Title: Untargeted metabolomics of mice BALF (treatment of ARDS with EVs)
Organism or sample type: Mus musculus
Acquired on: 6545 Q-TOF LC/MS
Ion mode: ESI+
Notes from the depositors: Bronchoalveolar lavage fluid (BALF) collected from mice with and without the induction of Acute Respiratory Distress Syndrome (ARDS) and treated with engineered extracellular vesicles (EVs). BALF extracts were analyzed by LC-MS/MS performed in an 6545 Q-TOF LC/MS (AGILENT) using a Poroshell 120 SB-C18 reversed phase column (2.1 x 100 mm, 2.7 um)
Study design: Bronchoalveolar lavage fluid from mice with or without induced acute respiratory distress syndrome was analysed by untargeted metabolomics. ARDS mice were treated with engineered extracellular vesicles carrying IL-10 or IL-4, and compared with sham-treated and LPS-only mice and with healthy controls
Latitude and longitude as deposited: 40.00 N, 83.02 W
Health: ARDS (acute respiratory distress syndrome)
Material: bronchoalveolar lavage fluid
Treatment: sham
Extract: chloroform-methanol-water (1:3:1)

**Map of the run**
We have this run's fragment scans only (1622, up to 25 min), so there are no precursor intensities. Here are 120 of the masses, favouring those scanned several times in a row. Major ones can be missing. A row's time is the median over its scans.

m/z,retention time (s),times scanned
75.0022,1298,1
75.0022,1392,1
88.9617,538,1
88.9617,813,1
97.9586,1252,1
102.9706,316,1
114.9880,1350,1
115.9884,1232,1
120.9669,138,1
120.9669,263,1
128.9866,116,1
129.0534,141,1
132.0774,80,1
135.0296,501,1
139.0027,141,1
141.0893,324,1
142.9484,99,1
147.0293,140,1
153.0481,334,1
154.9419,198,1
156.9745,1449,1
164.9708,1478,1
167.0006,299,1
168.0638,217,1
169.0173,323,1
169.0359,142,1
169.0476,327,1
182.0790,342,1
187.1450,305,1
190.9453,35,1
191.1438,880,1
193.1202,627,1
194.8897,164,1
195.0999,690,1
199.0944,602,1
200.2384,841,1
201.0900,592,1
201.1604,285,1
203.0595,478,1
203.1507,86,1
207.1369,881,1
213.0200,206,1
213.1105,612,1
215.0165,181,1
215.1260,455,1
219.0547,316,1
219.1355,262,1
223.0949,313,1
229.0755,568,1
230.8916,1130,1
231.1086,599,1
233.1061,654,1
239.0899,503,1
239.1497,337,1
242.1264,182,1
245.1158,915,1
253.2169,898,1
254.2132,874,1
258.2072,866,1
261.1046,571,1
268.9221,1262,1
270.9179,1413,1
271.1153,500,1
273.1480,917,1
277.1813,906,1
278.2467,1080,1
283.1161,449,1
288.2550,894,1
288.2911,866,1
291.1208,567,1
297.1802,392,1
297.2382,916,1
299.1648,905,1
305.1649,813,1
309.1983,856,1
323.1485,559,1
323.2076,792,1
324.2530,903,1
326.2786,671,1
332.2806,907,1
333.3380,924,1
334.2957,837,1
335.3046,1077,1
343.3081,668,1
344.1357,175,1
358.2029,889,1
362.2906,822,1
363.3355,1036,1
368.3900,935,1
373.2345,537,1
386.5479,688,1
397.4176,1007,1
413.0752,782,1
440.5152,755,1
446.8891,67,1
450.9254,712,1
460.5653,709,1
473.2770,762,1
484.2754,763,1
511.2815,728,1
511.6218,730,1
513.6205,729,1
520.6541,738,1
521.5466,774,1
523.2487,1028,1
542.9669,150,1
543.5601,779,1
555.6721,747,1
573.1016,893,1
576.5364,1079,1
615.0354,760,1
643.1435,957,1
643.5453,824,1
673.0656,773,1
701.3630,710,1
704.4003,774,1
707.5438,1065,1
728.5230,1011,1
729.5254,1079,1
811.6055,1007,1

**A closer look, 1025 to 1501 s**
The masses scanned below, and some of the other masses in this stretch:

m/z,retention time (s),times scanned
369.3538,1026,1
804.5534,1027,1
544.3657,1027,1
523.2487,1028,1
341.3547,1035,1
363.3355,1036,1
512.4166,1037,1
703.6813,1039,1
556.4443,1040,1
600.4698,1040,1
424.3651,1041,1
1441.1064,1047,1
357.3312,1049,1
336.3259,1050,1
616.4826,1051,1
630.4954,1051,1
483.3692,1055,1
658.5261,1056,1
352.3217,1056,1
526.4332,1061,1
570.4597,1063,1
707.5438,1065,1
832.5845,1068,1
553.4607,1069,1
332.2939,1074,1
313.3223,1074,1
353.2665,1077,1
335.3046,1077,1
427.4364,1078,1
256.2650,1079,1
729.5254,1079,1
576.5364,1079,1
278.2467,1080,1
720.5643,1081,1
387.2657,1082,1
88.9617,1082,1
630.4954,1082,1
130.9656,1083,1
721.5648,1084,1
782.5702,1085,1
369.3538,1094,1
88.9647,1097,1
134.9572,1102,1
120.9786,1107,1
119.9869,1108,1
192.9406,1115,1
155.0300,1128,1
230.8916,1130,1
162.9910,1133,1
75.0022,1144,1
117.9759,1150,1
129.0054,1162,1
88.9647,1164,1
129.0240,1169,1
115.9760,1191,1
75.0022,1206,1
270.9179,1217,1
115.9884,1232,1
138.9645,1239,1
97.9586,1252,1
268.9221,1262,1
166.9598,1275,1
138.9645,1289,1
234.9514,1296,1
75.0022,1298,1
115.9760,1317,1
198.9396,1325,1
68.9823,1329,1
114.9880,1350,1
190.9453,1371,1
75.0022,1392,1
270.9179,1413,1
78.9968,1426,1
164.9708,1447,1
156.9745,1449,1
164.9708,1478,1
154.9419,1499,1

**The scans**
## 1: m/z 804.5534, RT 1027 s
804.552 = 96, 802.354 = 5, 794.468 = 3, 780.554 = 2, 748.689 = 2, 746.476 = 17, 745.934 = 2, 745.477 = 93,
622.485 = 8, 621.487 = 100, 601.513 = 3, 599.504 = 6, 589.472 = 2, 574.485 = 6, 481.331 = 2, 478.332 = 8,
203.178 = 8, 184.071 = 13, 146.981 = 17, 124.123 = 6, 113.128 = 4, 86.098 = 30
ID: C44H80NNaO8P+; most likely C44H80NO8P as [M+Na]+. No structure assigned. Estimated probability 0.70. Class: Glycerophospholipids.
Peak formulas, by exact mass: 86.098: C5H12N+; 146.981: C2H5NaO4P+; 574.485: C36H64NO4+; 745.477: C41H71NaO8P+ (C3H9N lost); 746.476: C40H70NNaO8P+ (C4H10 lost); 804.552: C44H80NNaO8P+ precursor

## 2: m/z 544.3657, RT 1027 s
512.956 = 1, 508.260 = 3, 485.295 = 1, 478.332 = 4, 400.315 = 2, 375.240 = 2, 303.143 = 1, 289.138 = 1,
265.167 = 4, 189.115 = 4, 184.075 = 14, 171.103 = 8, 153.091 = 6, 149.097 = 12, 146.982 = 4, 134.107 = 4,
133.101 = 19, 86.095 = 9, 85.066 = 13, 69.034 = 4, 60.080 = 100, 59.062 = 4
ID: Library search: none. Formula: undetermined.

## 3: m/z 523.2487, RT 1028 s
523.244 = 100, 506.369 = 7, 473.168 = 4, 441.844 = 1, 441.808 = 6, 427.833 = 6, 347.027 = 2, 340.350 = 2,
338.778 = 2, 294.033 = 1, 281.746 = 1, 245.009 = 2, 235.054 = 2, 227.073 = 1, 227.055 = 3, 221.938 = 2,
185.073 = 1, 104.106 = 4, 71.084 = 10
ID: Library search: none. Formula: undetermined.

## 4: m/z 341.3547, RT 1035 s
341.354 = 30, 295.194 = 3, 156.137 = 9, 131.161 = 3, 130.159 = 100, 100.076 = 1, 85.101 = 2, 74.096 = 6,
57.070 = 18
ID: C21H45N2O+; most likely C21H44N2O as [M+H]+. No structure assigned. Estimated probability 0.99.
Possible structures for C21H44N2O [M+H]+ (probability): 1,1-dibutyl-3-dodecylurea, CCCCCCCCCCCCNC(=O)N(CCCC)CCCC: 48%; something else: 52%
Peak formulas, by exact mass: 57.070: C4H9+; 74.096: C4H12N+; 130.159: C8H20N+; 341.354: C21H45N2O+ precursor

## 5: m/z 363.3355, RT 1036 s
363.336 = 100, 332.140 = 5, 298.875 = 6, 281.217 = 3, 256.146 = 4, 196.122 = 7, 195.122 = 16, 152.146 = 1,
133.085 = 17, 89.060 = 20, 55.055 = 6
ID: Appears at about the same time as scan 4, and together they fit one molecule, C21H44N2O, as [M+H]+ there and [M+Na]+ here. The ion is then C21H44N2NaO+.

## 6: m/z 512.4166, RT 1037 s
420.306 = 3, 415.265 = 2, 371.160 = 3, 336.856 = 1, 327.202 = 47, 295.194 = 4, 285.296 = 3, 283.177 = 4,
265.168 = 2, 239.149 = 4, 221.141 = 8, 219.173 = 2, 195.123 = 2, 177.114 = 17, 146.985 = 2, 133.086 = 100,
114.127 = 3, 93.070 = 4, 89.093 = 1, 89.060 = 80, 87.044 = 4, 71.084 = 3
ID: C26H58NO8+; most likely C26H54O8 as [M+NH4]+. No structure assigned. Estimated probability 0.95.
Peak formulas, by exact mass: 89.060: C4H9O2+; 93.070: C7H9+; 133.086: C6H13O3+; 177.114: C11H15NO+•; 239.149: C10H23O6+; 327.202: C14H31O8+

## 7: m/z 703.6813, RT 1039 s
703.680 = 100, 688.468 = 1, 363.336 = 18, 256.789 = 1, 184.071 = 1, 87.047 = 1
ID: Elutes with scan 4, and the two masses fit one molecule, C21H44N2O, as [M+H]+ there and [2M+Na]+ here. So this ion is probably C42H88N4NaO2+.

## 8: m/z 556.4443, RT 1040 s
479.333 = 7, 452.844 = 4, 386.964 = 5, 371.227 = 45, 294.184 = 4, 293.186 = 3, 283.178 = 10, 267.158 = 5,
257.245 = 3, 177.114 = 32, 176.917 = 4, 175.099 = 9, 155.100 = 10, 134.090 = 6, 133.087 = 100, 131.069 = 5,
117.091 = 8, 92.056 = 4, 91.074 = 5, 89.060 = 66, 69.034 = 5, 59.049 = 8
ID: The ion is C28H62NO9+. Estimated probability 0.98.
Peak formulas, by exact mass: 59.049: C3H7O+; 69.034: C4H5O+; 89.060: C4H9O2+; 117.091: C6H13O2+; 133.087: C6H13O3+; 177.114: C11H15NO+•; 267.158: C15H23O4+; 371.227: C16H35O9+

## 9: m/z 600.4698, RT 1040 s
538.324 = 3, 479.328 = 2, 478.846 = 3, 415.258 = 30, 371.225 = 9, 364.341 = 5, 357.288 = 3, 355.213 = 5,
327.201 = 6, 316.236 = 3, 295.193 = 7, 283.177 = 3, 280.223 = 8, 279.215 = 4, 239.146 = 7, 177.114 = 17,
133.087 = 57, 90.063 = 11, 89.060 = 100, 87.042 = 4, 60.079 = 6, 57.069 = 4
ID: [M+NH4]+ of C30H62O10; probably Polidocanol, CCCCCCCCCCCCOCCOCCOCCOCCOCCOCCOCCOCCOCCO or a near isomer. Estimated probability 0.82.
Peak formulas, by exact mass: 89.060: C4H9O2+; 133.087: C6H13O3+; 177.114: C11H15NO+•; 327.201: C14H31O8+; 371.225: C16H35O9+

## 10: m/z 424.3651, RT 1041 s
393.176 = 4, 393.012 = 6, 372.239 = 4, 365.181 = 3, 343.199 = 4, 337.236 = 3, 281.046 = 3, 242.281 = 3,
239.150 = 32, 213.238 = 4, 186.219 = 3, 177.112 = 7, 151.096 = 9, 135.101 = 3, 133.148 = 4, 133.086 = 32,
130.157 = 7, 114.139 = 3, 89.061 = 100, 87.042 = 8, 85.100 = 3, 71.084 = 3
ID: The ion is C22H50NO6+. A better scan would help confirm this.

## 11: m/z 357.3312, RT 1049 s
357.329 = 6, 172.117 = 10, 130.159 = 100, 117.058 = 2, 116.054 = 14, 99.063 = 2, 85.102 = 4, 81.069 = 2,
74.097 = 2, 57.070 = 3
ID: C21H45N2S+; most likely C21H44N2S as [M+H]+. No structure assigned. Estimated probability 0.96.
Possible structures for C21H44N2S [M+H]+ (probability): CCCCCCCCCCCCNC(=S)N(CCCC)CCCC (in silico): 22%; something else: 78%
Peak formulas, by exact mass: 130.159: C8H20N+; 172.117: C9H18NS+; 357.329: C21H45N2S+ precursor

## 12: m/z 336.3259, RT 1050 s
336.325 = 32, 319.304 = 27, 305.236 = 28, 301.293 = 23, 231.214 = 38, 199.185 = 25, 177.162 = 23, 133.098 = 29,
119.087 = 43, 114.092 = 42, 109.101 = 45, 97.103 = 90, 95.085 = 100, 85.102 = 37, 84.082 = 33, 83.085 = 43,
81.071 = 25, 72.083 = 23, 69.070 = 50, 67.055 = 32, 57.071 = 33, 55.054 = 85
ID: Ion formula probably C22H42NO+. A better scan would help confirm this. Estimated probability 0.83.
Peak formulas, by exact mass: 55.054: C4H7+; 67.055: C5H7+; 69.070: C5H9+; 83.085: C6H11+; 84.082: C5H10N+; 85.102: C6H13+; 95.085: C7H11+; 109.101: C8H13+; 114.092: C6H12NO+; 336.325: C22H42NO+ precursor

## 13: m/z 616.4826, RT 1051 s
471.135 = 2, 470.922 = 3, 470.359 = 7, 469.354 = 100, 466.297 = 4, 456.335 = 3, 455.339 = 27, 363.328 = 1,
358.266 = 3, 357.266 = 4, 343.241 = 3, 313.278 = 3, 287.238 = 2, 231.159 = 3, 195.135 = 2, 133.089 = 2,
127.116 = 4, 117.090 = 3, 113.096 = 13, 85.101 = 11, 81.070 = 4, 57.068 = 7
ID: C34H66NO8+; most likely C34H62O8 as [M+NH4]+. No structure assigned. Estimated probability 0.94.
Possible structures for C34H62O8 [M+NH4]+ (probability): CCCCCCCC(=O)OCC(COC(=O)CCCCCC)(COC(=O)CCCCCC)COC(=O)CCCCCC (in silico): 14%; CCCCCCCC(=O)OCC(COC(=O)CCCCC)(COC(=O)CCCCCC)COC(=O)CCCCCCC: 6%; something else: 80%
Peak formulas, by exact mass: 85.101: C6H13+; 113.096: C7H13O+; 455.339: C26H47O6+; 469.354: C27H49O6+

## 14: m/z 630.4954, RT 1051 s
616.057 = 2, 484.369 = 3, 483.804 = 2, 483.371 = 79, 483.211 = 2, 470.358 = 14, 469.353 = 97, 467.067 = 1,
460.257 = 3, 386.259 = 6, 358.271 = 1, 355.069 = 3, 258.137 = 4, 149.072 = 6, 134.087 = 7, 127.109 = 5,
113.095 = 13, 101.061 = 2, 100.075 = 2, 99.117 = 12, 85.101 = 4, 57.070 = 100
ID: C35H68NO8+; most likely C35H64O8 as [M+NH4]+. No structure assigned. Estimated probability 0.97.
Possible structures for C35H64O8 [M+NH4]+ (probability): CCCCC(CC)C(=O)OCC(COC(=O)C(CC)CCC)(COC(=O)C(CC)CCC)COC(=O)C(CC)CCCC (in silico): 9%; [2,2-bis(heptanoyloxymethyl)-3-octanoyloxypropyl] octanoate, CCCCCCCC(=O)OCC(COC(=O)CCCCCC)(COC(=O)CCCCCC)COC(=O)CCCCCCC: 8%; something else: 83%
Peak formulas, by exact mass: 57.070: C4H9+; 99.117: C7H15+; 469.353: C27H49O6+; 483.371: C28H51O6+

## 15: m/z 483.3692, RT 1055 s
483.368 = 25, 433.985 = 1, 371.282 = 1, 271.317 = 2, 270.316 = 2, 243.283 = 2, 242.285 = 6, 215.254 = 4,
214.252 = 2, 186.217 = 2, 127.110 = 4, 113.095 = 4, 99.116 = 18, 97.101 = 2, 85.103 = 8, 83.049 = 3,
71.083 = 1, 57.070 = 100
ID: Ion formula probably C28H51O6+. Possibly formed in the source. Estimated probability 0.83.
Peak formulas, by exact mass: 57.070: C4H9+; 99.116: C7H15+; 483.368: C28H51O6+ precursor

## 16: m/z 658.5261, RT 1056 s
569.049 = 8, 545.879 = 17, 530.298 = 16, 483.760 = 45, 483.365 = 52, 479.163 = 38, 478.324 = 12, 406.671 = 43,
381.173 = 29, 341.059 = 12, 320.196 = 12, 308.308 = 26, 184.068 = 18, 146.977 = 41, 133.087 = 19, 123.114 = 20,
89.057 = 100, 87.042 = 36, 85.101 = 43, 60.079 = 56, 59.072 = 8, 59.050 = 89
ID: Ion formula probably C37H72NO8+. A better scan would help confirm this. Much of the strong signal is not assigned to this ion.

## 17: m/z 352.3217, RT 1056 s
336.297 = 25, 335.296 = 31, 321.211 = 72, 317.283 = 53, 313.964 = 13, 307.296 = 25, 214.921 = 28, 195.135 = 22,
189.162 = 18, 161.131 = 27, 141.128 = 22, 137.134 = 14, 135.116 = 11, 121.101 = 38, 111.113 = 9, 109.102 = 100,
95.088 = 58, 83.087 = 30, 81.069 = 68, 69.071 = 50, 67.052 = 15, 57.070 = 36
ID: The ion is C22H42NO2+. Estimated probability 0.97.
Peak formulas, by exact mass: 57.070: C4H9+; 69.071: C5H9+; 81.069: C6H9+; 83.087: C6H11+; 109.102: C8H13+; 121.101: C9H13+; 135.116: C10H15+; 137.134: C10H17+; 141.128: C9H17O+; 317.283: C22H37O+ (H2O + NH3 lost); 335.296: C22H39O2+ (NH3 lost)

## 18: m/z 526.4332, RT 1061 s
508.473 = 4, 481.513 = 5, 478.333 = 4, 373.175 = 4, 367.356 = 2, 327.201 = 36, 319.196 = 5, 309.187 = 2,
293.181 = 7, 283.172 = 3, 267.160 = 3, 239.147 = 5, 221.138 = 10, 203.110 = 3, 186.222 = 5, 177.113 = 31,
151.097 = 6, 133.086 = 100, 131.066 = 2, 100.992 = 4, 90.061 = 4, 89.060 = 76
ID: C27H60NO8+; most likely C27H56O8 as [M+NH4]+. No structure assigned. Estimated probability 0.96.
Possible structures for C27H56O8 [M+NH4]+ (probability): CCCCCCCCCCCCCOCCOCCOCCOCCOCCOCCOCCO: 19%; CCCCCCCCCCCC(C)OCCOCCOCCOCCOCCOCCOCCO (in silico): 10%; something else: 71%
Peak formulas, by exact mass: 151.097: C6H15O4+; 186.222: C12H28N+; 327.201: C14H31O8+

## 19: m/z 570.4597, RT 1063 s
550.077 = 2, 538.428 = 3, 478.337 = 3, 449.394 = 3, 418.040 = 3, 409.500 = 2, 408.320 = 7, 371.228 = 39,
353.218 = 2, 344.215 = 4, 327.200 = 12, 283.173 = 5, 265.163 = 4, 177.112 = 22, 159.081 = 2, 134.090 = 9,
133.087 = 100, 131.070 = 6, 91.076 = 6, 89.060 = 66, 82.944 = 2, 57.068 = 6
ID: C29H64NO9+; most likely C29H60O9 as [M+NH4]+. No structure assigned. Estimated probability 0.93.
Possible structures for C29H60O9 [M+NH4]+ (probability): CCCCCCCCCCCC(C)OCCOCCOCCOCCOCCOCCOCCOCCO: 26%; CCCCCCCCCCCCCOCCOCCOCCOCCOCCOCCOCCOCCO: 14%; CCCCCCCCCCC(CC)OCCOCCOCCOCCOCCOCCOCCOCCO (in silico): 4%; CCCCCCC(CCCCCC)OCCOCCOCCOCCOCCOCCOCCOCCO (in silico): 3%; something else: 53%
Peak formulas, by exact mass: 89.060: C4H9O2+; 91.076: C4H11O2+; 131.070: C6H11O3+; 133.087: C6H13O3+; 177.112: C8H17O4+; 265.163: C12H25O6+; 283.173: C12H27O7+; 327.200: C14H31O8+; 371.228: C16H35O9+

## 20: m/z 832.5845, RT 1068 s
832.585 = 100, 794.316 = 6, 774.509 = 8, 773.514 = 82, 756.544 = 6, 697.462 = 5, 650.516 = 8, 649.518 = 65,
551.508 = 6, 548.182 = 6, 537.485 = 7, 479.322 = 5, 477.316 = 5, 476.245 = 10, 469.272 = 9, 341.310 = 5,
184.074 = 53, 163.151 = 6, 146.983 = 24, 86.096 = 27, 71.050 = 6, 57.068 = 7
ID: Probably PC 38:4, C46H84NO8P, as [M+Na]+. Estimated probability 0.75.
Peak formulas, by exact mass: 71.050: C4H7O+; 86.096: C5H12N+; 773.514: C43H75NaO8P+ (C3H9N lost); 774.509: C42H74NNaO8P+ (C4H10 lost); 832.585: C46H84NNaO8P+ precursor

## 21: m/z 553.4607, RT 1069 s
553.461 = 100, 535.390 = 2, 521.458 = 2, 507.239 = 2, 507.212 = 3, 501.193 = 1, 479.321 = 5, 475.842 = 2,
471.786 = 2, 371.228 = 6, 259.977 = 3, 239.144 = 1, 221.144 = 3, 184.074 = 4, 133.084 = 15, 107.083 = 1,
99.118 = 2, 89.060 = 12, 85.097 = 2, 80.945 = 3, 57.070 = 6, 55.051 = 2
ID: Ion formula probably C35H62NaO3+. This ion alone may not settle the call.

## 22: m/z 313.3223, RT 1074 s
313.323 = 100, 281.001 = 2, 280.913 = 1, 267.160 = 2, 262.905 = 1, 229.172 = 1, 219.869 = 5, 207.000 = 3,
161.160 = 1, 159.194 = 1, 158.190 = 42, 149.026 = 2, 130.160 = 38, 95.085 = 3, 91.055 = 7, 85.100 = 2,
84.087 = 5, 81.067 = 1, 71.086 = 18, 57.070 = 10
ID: C19H41N2O+; most likely C19H40N2O as [M+H]+. No structure assigned. Estimated probability 0.96.
Possible structures for C19H40N2O [M+H]+ (probability): 1-decyl-3-octylurea, CCCCCCCCCCNC(=O)NCCCCCCCC: 51%; something else: 49%
Peak formulas, by exact mass: 57.070: C4H9+; 71.086: C5H11+; 85.100: C6H13+; 91.055: C7H7+; 95.085: C7H11+; 130.160: C8H20N+; 158.190: C10H24N+; 313.323: C19H41N2O+ precursor

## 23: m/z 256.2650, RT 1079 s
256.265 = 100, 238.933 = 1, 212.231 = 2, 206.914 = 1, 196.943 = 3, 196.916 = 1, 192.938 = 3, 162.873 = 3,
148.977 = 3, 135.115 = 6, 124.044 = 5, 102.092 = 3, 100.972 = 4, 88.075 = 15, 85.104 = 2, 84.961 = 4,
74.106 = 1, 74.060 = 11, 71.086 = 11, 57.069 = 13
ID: C16H34NO+; most likely C16H33NO as [M+H]+. No structure assigned. Estimated probability 0.94.
Possible structures (probability): Lauryldiethanolamine, CCCCCCCCCCCCN(CCO)CCO as [M+H-H2O]+: 13%; Palmitamide, CCCCCCCCCCCCCCCC(N)=O as [M+H]+: 5%; something else: 82%
Peak formulas, by exact mass: 57.069: C4H9+; 71.086: C5H11+; 74.060: C3H8NO+; 88.075: C4H10NO+; 102.092: C5H12NO+; 256.265: C16H34NO+ precursor

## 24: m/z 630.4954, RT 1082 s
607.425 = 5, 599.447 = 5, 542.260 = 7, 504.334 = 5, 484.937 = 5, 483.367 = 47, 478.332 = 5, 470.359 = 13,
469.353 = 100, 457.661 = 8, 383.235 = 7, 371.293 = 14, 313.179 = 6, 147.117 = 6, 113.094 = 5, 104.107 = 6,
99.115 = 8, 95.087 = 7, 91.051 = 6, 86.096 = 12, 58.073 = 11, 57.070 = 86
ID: C35H68NO8+; most likely C35H64O8 as [M+NH4]+. No structure assigned. Estimated probability 0.92.
Possible structures for C35H64O8 [M+NH4]+ (probability): CCCCC(CC)C(=O)OCC(COC(=O)C(CC)CCC)(COC(=O)C(CC)CCC)COC(=O)C(CC)CCCC (in silico): 9%; [2,2-bis(heptanoyloxymethyl)-3-octanoyloxypropyl] octanoate, CCCCCCCC(=O)OCC(COC(=O)CCCCCC)(COC(=O)CCCCCC)COC(=O)CCCCCCC: 8%; something else: 83%
Peak formulas, by exact mass: 57.070: C4H9+; 95.087: C7H11+; 147.117: C11H15+; 313.179: C20H25O3+; 469.353: C27H49O6+; 483.367: C28H51O6+

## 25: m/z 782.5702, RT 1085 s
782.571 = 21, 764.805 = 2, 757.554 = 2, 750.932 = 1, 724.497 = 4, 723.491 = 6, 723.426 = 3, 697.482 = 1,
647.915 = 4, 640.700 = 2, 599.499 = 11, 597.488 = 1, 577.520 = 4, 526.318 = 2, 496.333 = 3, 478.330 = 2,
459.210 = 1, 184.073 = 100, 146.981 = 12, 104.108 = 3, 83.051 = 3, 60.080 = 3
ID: Ion formula probably C42H82NNaO8P+. Estimated probability 0.64.
Peak formulas, by exact mass: 146.981: C2H5NaO4P+; 723.491: C39H73NaO8P+ (C3H9N lost); 782.571: C42H82NNaO8P+ precursor

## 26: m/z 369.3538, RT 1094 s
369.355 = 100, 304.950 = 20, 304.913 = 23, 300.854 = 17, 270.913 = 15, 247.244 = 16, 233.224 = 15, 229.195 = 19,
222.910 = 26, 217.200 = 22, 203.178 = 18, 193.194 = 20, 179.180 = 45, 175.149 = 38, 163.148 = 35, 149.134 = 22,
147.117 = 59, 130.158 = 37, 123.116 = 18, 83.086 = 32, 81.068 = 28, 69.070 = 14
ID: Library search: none. Formula: undetermined.

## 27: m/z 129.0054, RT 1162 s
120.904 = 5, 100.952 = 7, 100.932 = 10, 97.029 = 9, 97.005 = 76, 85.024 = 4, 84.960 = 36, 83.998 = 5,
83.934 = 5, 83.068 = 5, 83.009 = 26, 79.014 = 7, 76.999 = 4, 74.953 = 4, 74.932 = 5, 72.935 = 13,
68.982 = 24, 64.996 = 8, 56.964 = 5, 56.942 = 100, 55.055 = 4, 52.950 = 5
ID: Likely inorganic or metal-containing ion. A better scan would help confirm this. Estimated probability 0.78.

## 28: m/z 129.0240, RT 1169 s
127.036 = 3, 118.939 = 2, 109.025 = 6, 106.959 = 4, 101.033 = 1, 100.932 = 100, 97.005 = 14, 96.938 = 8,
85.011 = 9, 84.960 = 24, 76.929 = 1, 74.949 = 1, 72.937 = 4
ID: Likely inorganic or metal-containing ion. Estimated probability 0.80.

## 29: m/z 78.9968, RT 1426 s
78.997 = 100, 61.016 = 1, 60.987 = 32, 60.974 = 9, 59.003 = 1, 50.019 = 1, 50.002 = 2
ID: Likely inorganic or metal-containing ion. Estimated probability 0.80.

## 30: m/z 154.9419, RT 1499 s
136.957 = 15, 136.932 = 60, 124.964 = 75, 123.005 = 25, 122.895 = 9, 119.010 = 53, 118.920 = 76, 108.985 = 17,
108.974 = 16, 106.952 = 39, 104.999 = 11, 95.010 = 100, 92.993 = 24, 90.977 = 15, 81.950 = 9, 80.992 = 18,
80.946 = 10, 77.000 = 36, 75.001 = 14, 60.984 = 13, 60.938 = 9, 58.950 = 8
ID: Likely inorganic or metal-containing ion. Estimated probability 0.80.

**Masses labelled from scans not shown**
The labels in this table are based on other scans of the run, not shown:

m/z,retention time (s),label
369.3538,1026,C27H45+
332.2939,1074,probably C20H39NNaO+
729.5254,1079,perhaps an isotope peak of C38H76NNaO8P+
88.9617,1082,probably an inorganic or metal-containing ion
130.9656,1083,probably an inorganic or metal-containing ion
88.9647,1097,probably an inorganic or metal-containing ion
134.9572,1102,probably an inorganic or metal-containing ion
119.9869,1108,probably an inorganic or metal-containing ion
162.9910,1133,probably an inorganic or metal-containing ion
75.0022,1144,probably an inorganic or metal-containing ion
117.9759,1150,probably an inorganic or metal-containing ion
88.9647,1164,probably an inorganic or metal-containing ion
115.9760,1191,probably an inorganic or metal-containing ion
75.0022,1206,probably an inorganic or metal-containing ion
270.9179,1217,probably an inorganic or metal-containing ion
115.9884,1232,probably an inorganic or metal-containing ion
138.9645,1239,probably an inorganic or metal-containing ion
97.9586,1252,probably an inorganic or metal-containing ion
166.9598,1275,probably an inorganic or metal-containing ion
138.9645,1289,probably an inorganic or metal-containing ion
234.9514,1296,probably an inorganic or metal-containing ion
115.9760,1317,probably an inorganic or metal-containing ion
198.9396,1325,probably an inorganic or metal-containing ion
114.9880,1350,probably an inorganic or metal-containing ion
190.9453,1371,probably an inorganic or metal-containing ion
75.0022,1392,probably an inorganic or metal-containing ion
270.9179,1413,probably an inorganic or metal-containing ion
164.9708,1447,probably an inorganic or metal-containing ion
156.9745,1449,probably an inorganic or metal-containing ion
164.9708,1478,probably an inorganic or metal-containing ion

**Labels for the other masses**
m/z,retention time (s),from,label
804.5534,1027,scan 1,probably C44H80NO8P [M+Na]+
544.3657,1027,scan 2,no label
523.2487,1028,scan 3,no label
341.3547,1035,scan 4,probably C21H44N2O [M+H]+
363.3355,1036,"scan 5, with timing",probably [M+Na]+ of the molecule that gives 341.3547 (C21H44N2O)
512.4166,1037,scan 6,probably C26H54O8 [M+NH4]+
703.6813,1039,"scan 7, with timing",probably [2M+Na]+ of the molecule that gives 341.3547 (C21H44N2O)
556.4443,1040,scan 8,C28H62NO9+
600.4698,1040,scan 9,"likely Polidocanol or an isomer, C30H62O10 [M+NH4]+, usually a lab contaminant"
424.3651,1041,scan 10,probably C22H50NO6+
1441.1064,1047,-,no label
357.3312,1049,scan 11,probably C21H44N2S [M+H]+
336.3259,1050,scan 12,tentatively C22H42NO+
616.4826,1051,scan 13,probably C34H62O8 [M+NH4]+
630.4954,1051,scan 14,probably C35H64O8 [M+NH4]+
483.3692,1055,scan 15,tentatively C28H51O6+
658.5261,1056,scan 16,tentatively C37H72NO8+ (the spectrum may be mixed)
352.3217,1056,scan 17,C22H42NO2+
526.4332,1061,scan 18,probably C27H56O8 [M+NH4]+
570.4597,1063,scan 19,probably C29H60O9 [M+NH4]+
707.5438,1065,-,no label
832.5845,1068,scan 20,"likely PC 38:4, C46H84NO8P [M+Na]+"
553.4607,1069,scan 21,tentatively C35H62NaO3+
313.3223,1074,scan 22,probably C19H40N2O [M+H]+
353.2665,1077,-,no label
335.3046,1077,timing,probably [M+Na]+ of the molecule that gives 313.3223 (C19H40N2O)
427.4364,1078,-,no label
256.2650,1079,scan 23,probably C16H33NO [M+H]+
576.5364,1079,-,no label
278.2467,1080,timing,probably [M+Na]+ of the molecule that gives 256.2650 (C16H33NO)
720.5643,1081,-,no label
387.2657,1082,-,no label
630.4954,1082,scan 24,probably C35H64O8 [M+NH4]+
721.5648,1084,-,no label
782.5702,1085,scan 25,tentatively C42H82NNaO8P+
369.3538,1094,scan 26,no label
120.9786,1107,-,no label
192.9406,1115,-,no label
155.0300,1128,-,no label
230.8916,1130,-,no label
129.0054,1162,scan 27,probably an inorganic or metal-containing ion
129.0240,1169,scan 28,probably an inorganic or metal-containing ion
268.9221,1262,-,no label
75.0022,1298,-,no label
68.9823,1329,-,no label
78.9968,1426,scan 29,probably an inorganic or metal-containing ion
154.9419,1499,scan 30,probably an inorganic or metal-containing ion

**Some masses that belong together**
- At 1035 s, 3 masses probably come from one molecule, C21H44N2O: 341.3547 [M+H]+, 363.3355 [M+Na]+ and 703.6813 [2M+Na]+.
- At 1074 s, 2 masses probably come from one molecule, C19H40N2O: 313.3223 [M+H]+ and 335.3046 [M+Na]+.
- At 1079 s, 2 masses probably come from one molecule, C16H33NO: 256.2650 [M+H]+ and 278.2467 [M+Na]+.